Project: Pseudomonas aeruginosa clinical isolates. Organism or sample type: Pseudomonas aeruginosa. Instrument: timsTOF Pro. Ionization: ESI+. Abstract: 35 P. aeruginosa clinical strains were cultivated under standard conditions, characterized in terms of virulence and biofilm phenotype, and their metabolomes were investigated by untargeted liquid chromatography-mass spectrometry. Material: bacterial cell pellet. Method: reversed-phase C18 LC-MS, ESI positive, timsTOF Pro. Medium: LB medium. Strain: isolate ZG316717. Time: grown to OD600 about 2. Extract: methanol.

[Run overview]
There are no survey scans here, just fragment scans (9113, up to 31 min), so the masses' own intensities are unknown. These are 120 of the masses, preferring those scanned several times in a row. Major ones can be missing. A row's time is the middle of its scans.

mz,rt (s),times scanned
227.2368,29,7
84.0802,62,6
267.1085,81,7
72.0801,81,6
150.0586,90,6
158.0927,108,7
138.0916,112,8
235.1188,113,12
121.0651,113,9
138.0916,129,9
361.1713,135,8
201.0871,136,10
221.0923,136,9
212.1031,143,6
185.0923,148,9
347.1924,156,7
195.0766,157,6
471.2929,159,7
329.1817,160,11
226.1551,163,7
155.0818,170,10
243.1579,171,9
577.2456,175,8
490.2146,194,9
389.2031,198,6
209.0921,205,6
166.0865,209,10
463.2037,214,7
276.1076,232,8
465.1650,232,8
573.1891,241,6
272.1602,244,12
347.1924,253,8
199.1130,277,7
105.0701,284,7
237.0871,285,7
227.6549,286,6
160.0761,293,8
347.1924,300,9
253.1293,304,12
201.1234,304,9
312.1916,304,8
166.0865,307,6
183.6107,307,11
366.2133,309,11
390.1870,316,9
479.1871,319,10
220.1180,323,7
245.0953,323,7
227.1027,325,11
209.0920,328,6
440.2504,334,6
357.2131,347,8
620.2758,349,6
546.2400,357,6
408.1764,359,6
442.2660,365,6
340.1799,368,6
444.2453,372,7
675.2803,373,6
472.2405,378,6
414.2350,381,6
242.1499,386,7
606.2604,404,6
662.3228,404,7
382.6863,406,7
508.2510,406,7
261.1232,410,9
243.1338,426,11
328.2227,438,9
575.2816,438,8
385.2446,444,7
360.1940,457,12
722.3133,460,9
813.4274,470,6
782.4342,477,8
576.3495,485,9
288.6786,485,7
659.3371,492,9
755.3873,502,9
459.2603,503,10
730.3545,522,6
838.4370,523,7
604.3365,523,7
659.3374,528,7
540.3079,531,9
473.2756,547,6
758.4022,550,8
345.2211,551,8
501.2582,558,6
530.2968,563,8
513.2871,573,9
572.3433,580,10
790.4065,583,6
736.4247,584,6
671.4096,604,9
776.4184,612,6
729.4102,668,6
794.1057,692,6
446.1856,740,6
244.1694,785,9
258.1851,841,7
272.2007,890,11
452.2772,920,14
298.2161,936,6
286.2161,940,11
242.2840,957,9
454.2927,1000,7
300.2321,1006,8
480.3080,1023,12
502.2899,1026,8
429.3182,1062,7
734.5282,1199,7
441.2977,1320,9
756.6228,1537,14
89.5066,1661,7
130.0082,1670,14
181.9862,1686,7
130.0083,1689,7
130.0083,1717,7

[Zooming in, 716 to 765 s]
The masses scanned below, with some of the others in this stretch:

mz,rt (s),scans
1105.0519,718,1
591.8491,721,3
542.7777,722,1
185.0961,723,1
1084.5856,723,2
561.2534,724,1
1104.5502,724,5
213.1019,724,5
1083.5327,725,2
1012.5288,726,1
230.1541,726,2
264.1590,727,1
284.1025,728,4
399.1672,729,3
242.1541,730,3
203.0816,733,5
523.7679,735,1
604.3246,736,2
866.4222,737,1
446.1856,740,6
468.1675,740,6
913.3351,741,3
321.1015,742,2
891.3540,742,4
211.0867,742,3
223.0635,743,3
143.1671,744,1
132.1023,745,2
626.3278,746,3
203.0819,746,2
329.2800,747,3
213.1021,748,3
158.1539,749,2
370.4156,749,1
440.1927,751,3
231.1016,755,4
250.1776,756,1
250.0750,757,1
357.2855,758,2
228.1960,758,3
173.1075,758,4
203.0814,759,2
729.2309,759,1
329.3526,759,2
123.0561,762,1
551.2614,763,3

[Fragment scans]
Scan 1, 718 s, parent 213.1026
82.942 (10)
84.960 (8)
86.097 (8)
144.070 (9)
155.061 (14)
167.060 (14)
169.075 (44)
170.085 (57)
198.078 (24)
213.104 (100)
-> No formula scored well. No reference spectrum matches.

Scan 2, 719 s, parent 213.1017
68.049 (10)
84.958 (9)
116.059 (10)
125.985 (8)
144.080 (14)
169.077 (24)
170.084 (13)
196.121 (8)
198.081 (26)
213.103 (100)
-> Likely formula C13H12N2O ([M+H]+, ion C13H13N2O+).

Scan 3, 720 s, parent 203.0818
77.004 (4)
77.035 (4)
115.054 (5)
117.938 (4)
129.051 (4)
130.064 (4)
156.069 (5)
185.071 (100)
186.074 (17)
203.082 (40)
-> [M+H]+ of C11H10N2O2; best candidate, uncertain: Vasicinone, O=c1c2ccccc2nc2n1CCC2O. Confidence 0.64. Class: Diazanaphthalenes.
Annotated peaks: 203.082 C11H11N2O2+ precursor; 185.071 C11H9N2O+ (H2O lost); 115.054 C9H7+ (C2H4N2O2 lost)
Possible structures for C11H10N2O2 [M+H]+ (probability): Vasicinone, O=c1c2ccccc2nc2n1CCC2O 0.64; not listed 0.36

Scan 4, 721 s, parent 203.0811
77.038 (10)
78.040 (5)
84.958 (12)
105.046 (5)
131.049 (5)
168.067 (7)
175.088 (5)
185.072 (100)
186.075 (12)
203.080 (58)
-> Likely Vasicinone, O=c1c2ccccc2nc2n1CCC2O (C11H10N2O2, [M+H]+). Confidence 0.83. Class: Diazanaphthalenes. A better scan would help confirm this.
Annotated peaks: 203.080 C11H11N2O2+ precursor; 185.072 C11H9N2O+ (H2O lost); 131.049 C9H7O+ (C2H4N2O lost); 105.046 C6H5N2+ (C5H6O2 lost); 77.038 C6H5+ phenyl
Possible structures for C11H10N2O2 [M+H]+ (probability): Vasicinone, O=c1c2ccccc2nc2n1CCC2O 0.83; not listed 0.17

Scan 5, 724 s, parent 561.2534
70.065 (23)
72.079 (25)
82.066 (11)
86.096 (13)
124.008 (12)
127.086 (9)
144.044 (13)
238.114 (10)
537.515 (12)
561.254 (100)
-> Fragments with one fitting formula: 86.096 C5H12N+, 82.066 C5H8N+, 70.065 C4H8N+. No formula scored well. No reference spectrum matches.

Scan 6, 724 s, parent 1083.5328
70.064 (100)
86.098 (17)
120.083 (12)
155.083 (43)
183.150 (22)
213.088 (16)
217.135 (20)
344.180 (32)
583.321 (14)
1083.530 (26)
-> Fragments with one fitting formula: 70.064 C4H8N+. No formula scored well. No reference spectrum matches.

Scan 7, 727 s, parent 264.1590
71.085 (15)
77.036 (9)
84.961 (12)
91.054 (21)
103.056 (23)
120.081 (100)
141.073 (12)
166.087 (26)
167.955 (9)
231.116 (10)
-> Likely formula C15H21NO3 ([M+H]+, ion C15H22NO3+). Confidence 0.98. Class: Carboxylic acids and derivatives.
Annotated peaks: 166.087 C9H12NO2+ (C6H10O lost); 120.081 C8H10N+ (C7H12O3 lost); 91.054 C7H7+ (C8H15NO3 lost); 71.085 C5H11+ (C10H11NO3 lost)
Possible structures for C15H21NO3 [M+H]+ (probability): 2-(4-methylpentanoylamino)-3-phenylpropanoic acid, CC(C)CCC(=O)NC(Cc1ccccc1)C(=O)O 0.38; Phe-C6:0, CCCCCC(=O)NC(Cc1ccccc1)C(=O)O 0.08; CC(C)(C)OC(=O)NC(Cc1ccccc1)C1CO1 0.04; not listed 0.50

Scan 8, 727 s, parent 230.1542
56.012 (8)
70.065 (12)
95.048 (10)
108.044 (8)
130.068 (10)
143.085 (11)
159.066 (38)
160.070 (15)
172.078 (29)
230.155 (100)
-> Likely formula C15H19NO ([M+H]+, ion C15H20NO+).

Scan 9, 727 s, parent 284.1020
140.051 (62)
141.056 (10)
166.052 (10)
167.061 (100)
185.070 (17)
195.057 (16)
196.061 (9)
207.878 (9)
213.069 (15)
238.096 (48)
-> Composition C15H14N3O3+; not identified further. A better scan would help confirm this.

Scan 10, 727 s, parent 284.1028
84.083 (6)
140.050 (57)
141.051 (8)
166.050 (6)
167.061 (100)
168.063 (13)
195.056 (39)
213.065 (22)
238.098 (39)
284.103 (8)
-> [M+H]+ of C15H13N3O3; best candidate, uncertain: 2-(9H-pyrido[3,4-b]indole-3-carbonylamino)propanoic acid, CC(NC(=O)c1cc2c(cn1)[nH]c1ccccc12)C(=O)O. Confidence 0.62.
Annotated peaks: 284.103 C15H14N3O3+ precursor; 238.098 C14H12N3O+ (CH2O2 lost); 213.065 C12H9N2O2+ (C3H5NO lost); 195.056 C12H7N2O+ (C3H7NO2 lost); 167.061 C11H7N2+ (C4H7NO3 lost); 166.050 C8H8NO3+ (C7H6N2 lost); 140.050 C10H6N+ (C5H8N2O3 lost)
Possible structures for C15H13N3O3 [M+H]+ (probability): 2-(9H-pyrido[3,4-b]indole-3-carbonylamino)propanoic acid, CC(NC(=O)c1cc2c(cn1)[nH]c1ccccc12)C(=O)O 0.62; CC(NC(=O)c1nccc2c1[nH]c1ccccc12)C(=O)O (in silico) 0.05; not listed 0.33

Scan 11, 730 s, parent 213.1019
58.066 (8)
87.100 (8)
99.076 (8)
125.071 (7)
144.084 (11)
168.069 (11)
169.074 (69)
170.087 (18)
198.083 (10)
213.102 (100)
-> Composition C13H13N2O+; not identified further.

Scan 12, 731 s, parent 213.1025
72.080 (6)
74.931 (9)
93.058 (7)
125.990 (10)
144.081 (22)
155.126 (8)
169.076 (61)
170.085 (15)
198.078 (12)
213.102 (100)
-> [M+H]+ of C13H12N2O; best candidate, uncertain: Harmine, COc1ccc2c(c1)[nH]c1c(C)nccc12. A better scan would help confirm this. Confidence 0.54.
Annotated peaks: 213.102 C13H13N2O+ precursor; 198.078 C12H10N2O+•; 169.076 C11H9N2+ (C2H4O lost); 144.081 C10H10N+ (C3H3NO lost); 93.058 C6H7N+•
Possible structures for C13H12N2O [M+H]+ (probability): Harmine, COc1ccc2c(c1)[nH]c1c(C)nccc12 0.54; 6-Methoxyharman, COc1ccc2[nH]c3c(C)nccc3c2c1 0.14; 7-methoxy-1-methyl-5H-pyrido[4,3-b]indole, COc1ccc2c(c1)[nH]c1ccnc(C)c12 0.04; not listed 0.28

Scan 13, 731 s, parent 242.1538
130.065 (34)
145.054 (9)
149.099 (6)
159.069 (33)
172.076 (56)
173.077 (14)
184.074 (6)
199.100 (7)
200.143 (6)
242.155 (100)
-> Composition C16H20NO+; not identified further. A better scan would help confirm this. Confidence 0.94.
Annotated peaks: 242.155 C16H20NO+ precursor; 200.143 C14H18N+ (C2H2O lost); 199.100 C13H13NO+•; 172.076 C11H10NO+ (C5H10 lost); 130.065 C9H8N+ (C7H12O lost)

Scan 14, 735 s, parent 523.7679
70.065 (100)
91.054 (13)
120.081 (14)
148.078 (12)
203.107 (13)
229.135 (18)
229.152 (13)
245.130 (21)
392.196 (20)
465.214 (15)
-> Fragments with one fitting formula: 120.081 C8H10N+, 91.054 C7H7+, 70.065 C4H8N+. No formula scored well. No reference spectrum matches.

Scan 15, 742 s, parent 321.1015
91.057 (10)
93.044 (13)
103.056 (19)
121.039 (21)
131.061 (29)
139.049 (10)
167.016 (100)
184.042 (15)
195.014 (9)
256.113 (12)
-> Likely formula C14H16N4O3S ([M+H]+, ion C14H17N4O3S+). Confidence 0.95.
Annotated peaks: 184.042 C8H10NO2S+ (C6H7N3O lost); 167.016 C8H7O2S+ (C6H10N4O lost); 131.061 C8H7N2+ (C6H10N2O3S lost); 121.039 C6H5N2O+; 93.044 C5H5N2+; 91.057 C4H11S+
Possible structures for C14H16N4O3S [M+H]+ (probability): Cc1cnc(C(=O)NCCc2ccc(S(N)(=O)=O)cc2)cn1 0.31; not listed 0.69

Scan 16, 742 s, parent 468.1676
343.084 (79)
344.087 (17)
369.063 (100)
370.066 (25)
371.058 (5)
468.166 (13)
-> Composition C21H27N5NaO4S+; not identified further. Confidence 0.92.
Annotated peaks: 468.166 C21H27N5NaO4S+ precursor; 369.063 C15H14N4NaO4S+ (C6H13N lost)

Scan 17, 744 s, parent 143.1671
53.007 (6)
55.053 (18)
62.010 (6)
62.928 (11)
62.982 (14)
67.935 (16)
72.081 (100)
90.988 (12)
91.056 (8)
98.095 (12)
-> Fragments with one fitting formula: 72.081 C4H10N+. No formula scored well. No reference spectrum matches.

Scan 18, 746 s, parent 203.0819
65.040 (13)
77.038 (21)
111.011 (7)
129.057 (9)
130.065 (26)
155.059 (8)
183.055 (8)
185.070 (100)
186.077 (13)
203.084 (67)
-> Tentative: Vasicinone (C11H10N2O2, [M+H]+), O=c1c2ccccc2nc2n1CCC2O, or a close isomer. Class: Organoheterocyclic compounds / Diazanaphthalenes.
Annotated peaks: 185.070 C11H9N2O+ (H2O lost); 130.065 C9H8N+ (C2H3NO2 lost); 77.038 C6H5+ (C5H6N2O2 lost); 65.040 C5H5+ (C6H6N2O2 lost)

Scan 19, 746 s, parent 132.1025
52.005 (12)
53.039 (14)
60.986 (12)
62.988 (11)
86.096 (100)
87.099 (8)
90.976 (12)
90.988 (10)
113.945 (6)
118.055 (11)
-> Likely formula C6H13NO2 ([M+H]+, ion C6H14NO2+). Confidence 0.92. Class: Carboxylic acids and derivatives.
Annotated peaks: 86.096 C5H12N+ (CH2O2 lost); 53.039 C4H5+
Possible structures for C6H13NO2 [M+H]+ (probability): Leucine, CC(C)CC(N)C(=O)O 0.18; Isoleucine, CCC(C)C(N)C(=O)O 0.04; not listed 0.78

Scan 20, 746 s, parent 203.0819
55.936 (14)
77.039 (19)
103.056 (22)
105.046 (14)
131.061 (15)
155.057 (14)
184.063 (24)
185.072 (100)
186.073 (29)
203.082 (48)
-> Composition C11H11N2O2+; not identified further.

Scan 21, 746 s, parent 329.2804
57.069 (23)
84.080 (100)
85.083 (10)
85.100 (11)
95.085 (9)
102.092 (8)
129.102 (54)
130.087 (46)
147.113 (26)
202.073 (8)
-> Formula C18H36N2O3, ion [M+H]+. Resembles Lys-C12:0 (C(CCCCN)(NC(=O)CCCCCCCCCCC)C(=O)O) but not peak for peak; possibly an isomer. Branching and double-bond position are not determined by this spectrum.
Annotated peaks: 147.113 C6H15N2O2+ (C12H22O lost); 130.087 C6H12NO2+ (C12H25NO lost); 129.102 C6H13N2O+; 95.085 C7H11+; 84.080 C5H10N+; 57.069 C4H9+

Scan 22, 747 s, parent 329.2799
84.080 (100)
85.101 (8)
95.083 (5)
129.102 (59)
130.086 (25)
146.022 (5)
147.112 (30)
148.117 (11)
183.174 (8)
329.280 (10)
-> Likely formula C18H36N2O3 ([M+H]+, ion C18H37N2O3+). Confidence 0.73. Class: Carboxylic acids and derivatives. A better scan would help confirm this.
Annotated peaks: 329.280 C18H37N2O3+ precursor; 183.174 C12H23O+ (C6H14N2O2 lost); 147.112 C6H15N2O2+ (C12H22O lost); 130.086 C6H12NO2+ (C12H25NO lost); 129.102 C6H13N2O+; 85.101 C6H13+; 84.080 C5H10N+
Possible structures for C18H36N2O3 [M+H]+ (probability): Lauroyl Lysine, CCCCCCCCCCCC(=O)NCCCCC(N)C(=O)O 0.29; Lys-C12:0, CCCCCCCCCCCC(=O)NC(CCCCN)C(=O)O 0.08; not listed 0.63

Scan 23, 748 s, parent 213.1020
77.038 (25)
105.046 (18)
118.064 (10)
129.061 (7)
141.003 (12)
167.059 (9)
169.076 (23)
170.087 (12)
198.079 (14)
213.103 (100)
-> Likely formula C13H12N2O ([M+H]+, ion C13H13N2O+). Confidence 0.90.
Annotated peaks: 213.103 C13H13N2O+ precursor; 198.079 C12H10N2O+•; 169.076 C11H9N2+ (C2H4O lost); 105.046 C6H5N2+ (C7H8O lost); 77.038 C6H5+ (C7H8N2O lost)
Possible structures for C13H12N2O [M+H]+ (probability): Harmine, COc1ccc2c(c1)[nH]c1c(C)nccc12 0.39; 6-Methoxyharman, COc1ccc2[nH]c3c(C)nccc3c2c1 0.09; not listed 0.52

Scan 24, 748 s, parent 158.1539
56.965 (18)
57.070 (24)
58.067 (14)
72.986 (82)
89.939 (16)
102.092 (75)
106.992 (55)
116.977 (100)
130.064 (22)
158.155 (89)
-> Tentative composition C9H20NO+. Much of the strong signal is not assigned to this ion.

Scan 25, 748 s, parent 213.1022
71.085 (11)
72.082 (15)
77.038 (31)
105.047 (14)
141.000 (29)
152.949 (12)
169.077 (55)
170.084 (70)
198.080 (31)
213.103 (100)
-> [M+H]+ of C13H12N2O; a weak lead is Harmine, COc1ccc2c(c1)[nH]c1c(C)nccc12 or something close to it.

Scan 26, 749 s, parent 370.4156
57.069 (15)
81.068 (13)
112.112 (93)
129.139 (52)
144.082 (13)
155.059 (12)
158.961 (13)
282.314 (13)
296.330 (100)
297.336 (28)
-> Fragments with one fitting formula: 144.082 C10H10N+, 129.139 C7H17N2+, 112.112 C7H14N+, 57.069 C4H9+. Candidate ion formulas, none certain: C23H52N3+, score 0.15. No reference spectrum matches.

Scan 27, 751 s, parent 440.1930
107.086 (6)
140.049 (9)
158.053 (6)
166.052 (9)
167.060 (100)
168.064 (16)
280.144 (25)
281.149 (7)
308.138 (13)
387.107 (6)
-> Tentative composition C22H26N5O5+. Confidence 0.70.
Annotated peaks: 308.138 C18H18N3O2+ (C4H8N2O3 lost); 280.144 C17H18N3O+ (C5H8N2O4 lost); 167.060 C11H7N2+; 140.049 C10H6N+; 107.086 C8H11+

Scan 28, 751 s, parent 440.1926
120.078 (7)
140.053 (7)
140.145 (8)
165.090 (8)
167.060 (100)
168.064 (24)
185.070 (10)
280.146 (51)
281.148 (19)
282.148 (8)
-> Tentative composition C22H26N5O5+. A better scan would help confirm this. Confidence 0.69.
Annotated peaks: 185.070 C11H9N2O+; 167.060 C11H7N2+

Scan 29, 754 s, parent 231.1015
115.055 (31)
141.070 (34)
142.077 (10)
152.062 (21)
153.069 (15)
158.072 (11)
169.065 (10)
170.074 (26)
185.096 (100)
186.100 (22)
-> Likely formula C14H14O3 ([M+H]+, ion C14H15O3+). Confidence 0.98. Class: Naphthalenes.
Annotated peaks: 185.096 C13H13O+ (CH2O2 lost); 170.074 C12H10O+•; 169.065 C12H9O+ (C2H6O2 lost); 158.072 C11H10O+•; 153.069 C12H9+ (C2H6O3 lost); 152.062 C12H8+•; 141.070 C11H9+ (C3H6O3 lost); 115.055 C9H7+ (C5H8O3 lost)

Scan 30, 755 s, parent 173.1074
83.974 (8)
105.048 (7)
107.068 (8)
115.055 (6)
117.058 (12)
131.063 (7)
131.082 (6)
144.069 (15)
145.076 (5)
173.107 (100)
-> Composition C11H13N2+; not identified further.

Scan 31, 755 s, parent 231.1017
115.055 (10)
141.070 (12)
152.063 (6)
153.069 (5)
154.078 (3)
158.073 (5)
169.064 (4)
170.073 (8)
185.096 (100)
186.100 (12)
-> Likely formula C14H14O3 ([M+H]+, ion C14H15O3+). Confidence 1.00. Class: Naphthalenes.
Annotated peaks: 185.096 C13H13O+ (CH2O2 lost); 153.069 C12H9+ (C2H6O3 lost); 141.070 C11H9+ (C3H6O3 lost); 115.055 C9H7+ (C5H8O3 lost)

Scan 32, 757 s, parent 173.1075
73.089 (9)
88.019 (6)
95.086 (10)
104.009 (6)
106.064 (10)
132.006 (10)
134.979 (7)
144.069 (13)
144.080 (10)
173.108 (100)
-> Tentative composition C11H13N2+.

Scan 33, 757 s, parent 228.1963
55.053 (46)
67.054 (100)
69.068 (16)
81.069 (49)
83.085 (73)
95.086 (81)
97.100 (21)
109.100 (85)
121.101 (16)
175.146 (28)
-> Composition C13H26NO2+; not identified further. Confidence 0.99.
Annotated peaks: 121.101 C9H13+; 109.100 C8H13+ (C5H13NO2 lost); 97.100 C7H13+ (C6H13NO2 lost); 95.086 C7H11+ (C6H15NO2 lost); 83.085 C6H11+ (C7H15NO2 lost); 67.054 C5H7+ (C8H19NO2 lost)

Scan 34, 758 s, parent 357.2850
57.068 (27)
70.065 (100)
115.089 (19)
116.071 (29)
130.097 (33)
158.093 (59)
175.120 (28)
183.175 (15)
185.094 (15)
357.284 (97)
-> [M+H]+ of C18H36N4O3; probably Arg-C12:0, CCCCCCCCCCCC(=O)NC(CCCNC(=N)N)C(=O)O or a near isomer. Confidence 0.75.
Annotated peaks: 357.284 C18H37N4O3+ precursor; 183.175 C12H23O+ (C6H14N4O2 lost); 158.093 C6H12N3O2+ (C12H25NO lost); 130.097 C5H12N3O+; 116.071 C5H10NO2+; 70.065 C4H8N+
Possible structures for C18H36N4O3 [M+H]+ (probability): Arg-C12:0, CCCCCCCCCCCC(=O)NC(CCCNC(=N)N)C(=O)O 0.43; not listed 0.57

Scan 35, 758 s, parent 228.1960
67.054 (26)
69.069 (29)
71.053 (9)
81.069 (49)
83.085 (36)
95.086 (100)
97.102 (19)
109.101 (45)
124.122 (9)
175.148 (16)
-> Composition C13H26NO2+; not identified further. Confidence 1.00.
Annotated peaks: 175.148 C13H19+ (2 H2O + NH3 lost); 109.101 C8H13+ (C5H13NO2 lost); 97.102 C7H13+ (C6H13NO2 lost); 95.086 C7H11+ (C6H15NO2 lost); 83.085 C6H11+ (C7H15NO2 lost); 81.069 C6H9+ (C7H17NO2 lost); 69.069 C5H9+ (C8H17NO2 lost); 67.054 C5H7+ (C8H19NO2 lost)

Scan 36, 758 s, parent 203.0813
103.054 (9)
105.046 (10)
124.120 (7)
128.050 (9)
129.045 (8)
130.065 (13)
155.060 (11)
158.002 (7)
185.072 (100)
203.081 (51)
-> Formula C11H10N2O2, ion [M+H]+. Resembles Vasicinone (O=c1c2ccccc2nc2n1CCC2O) but not peak for peak; possibly an isomer.
Annotated peaks: 203.081 C11H11N2O2+ precursor; 185.072 C11H9N2O+ (H2O lost); 155.060 C10H7N2+ (CH4O2 lost); 130.065 C9H8N+ (C2H3NO2 lost); 129.045 C8H5N2+ (C3H6O2 lost); 128.050 C9H6N+ (C2H5NO2 lost); 105.046 C6H5N2+ (C5H6O2 lost); 103.054 C8H7+ (C3H4N2O2 lost)

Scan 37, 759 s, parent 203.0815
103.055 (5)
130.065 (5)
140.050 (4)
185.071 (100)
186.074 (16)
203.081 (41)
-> Likely Vasicinone, O=c1c2ccccc2nc2n1CCC2O (C11H10N2O2, [M+H]+). Confidence 0.83. Class: Diazanaphthalenes. A better scan would help confirm this.
Annotated peaks: 203.081 C11H11N2O2+ precursor; 185.071 C11H9N2O+ (H2O lost); 130.065 C9H8N+ (C2H3NO2 lost); 103.055 C8H7+ (C3H4N2O2 lost)
Possible structures for C11H10N2O2 [M+H]+ (probability): Vasicinone, O=c1c2ccccc2nc2n1CCC2O 0.83; not listed 0.17

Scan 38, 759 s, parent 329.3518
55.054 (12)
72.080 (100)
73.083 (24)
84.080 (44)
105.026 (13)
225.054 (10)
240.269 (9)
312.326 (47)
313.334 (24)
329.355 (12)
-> Neutral losses: NH3 to 312.326. Candidate ion formulas, none certain: C20H45N2O+, score 0.87. If right, neutral C20H44N2O, [M+H]+. Under C20H45N2O+: fragments: 312.326 C20H42NO+, 240.269 C16H34N+, 84.080 C5H10N+, 72.080 C4H10N+, 55.054 C4H7+. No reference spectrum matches.

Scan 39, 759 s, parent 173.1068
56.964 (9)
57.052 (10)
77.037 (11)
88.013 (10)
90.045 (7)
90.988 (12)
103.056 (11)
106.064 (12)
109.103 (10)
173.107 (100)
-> Tentative composition C11H13N2+.

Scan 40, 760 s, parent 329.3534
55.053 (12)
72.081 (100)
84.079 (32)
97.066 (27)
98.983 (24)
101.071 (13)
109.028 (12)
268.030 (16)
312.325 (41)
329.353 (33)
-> Fragments with one fitting formula: 101.071 C4H9N2O+, 72.081 C4H10N+. No formula scored well. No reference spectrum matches.

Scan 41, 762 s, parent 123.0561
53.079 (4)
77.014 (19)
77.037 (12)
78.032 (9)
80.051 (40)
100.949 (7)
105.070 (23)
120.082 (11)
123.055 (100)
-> Neutral losses: HNCO to 80.051, C2H6O to 77.014. No formula scored well. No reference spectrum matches.

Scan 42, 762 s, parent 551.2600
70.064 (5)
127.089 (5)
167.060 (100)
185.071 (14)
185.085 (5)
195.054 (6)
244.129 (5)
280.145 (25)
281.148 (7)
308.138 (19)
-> Likely formula C28H34N6O6 ([M+H]+, ion C28H35N6O6+). Confidence 0.79. Class: Carboxylic acids and derivatives.
Annotated peaks: 280.145 C17H18N3O+; 244.129 C10H18N3O4+; 195.054 C12H7N2O+; 185.071 C11H9N2O+; 167.060 C11H7N2+; 70.064 C4H8N+

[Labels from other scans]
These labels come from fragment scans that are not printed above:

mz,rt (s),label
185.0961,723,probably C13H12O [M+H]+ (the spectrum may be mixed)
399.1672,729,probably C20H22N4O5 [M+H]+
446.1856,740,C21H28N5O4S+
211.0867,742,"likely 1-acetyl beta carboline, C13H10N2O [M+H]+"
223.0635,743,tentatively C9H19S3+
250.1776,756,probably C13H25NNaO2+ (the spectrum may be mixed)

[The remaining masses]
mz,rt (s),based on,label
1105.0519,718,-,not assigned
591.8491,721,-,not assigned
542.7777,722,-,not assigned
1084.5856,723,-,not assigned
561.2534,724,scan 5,not assigned
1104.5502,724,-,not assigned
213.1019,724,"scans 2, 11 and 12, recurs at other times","tentatively Harmine, C13H12N2O [M+H]+ (perhaps background, or a peak's tail)"
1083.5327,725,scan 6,not assigned
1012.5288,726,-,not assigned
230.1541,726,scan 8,probably C15H19NO [M+H]+
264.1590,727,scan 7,probably C15H21NO3 [M+H]+
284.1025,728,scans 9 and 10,"tentatively 2-(9H-pyrido[3,4-b]indole-3-carbonylamino)propanoic acid, C15H13N3O3 [M+H]+"
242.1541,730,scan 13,probably C16H20NO+
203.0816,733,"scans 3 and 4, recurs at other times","likely Vasicinone, C11H10N2O2 [M+H]+ (perhaps background, or a peak's tail)"
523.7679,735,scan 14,not assigned
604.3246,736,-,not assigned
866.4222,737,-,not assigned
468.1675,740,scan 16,C21H27N5NaO4S+
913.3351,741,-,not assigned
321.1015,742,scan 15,probably C14H16N4O3S [M+H]+
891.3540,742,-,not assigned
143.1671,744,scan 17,not assigned
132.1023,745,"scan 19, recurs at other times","probably C6H13NO2 [M+H]+ (perhaps background, or a peak's tail)"
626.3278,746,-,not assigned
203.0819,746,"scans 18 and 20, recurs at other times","tentatively Vasicinone or an isomer, C11H10N2O2 [M+H]+ (perhaps background, or a peak's tail)"
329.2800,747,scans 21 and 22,"tentatively Lys-C12:0 or an isomer, C18H36N2O3 [M+H]+"
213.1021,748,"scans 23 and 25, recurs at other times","tentatively Harmine or an isomer, C13H12N2O [M+H]+ (perhaps background, or a peak's tail)"
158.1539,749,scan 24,tentatively C9H20NO+ (the spectrum may be mixed)
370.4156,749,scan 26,not assigned
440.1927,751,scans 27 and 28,tentatively C22H26N5O5+
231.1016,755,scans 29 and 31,probably C14H14O3 [M+H]+
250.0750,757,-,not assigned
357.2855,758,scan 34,"likely Arg-C12:0 or an isomer, C18H36N4O3 [M+H]+"
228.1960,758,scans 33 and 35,C13H26NO2+
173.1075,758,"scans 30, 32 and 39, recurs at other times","probably C11H13N2+ (perhaps background, or a peak's tail)"
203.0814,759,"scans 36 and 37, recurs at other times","likely Vasicinone, C11H10N2O2 [M+H]+ (perhaps background, or a peak's tail)"
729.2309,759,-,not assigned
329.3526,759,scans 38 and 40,not assigned
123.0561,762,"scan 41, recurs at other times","not assigned (perhaps background, or a peak's tail)"
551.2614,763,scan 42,probably C28H34N6O6 [M+H]+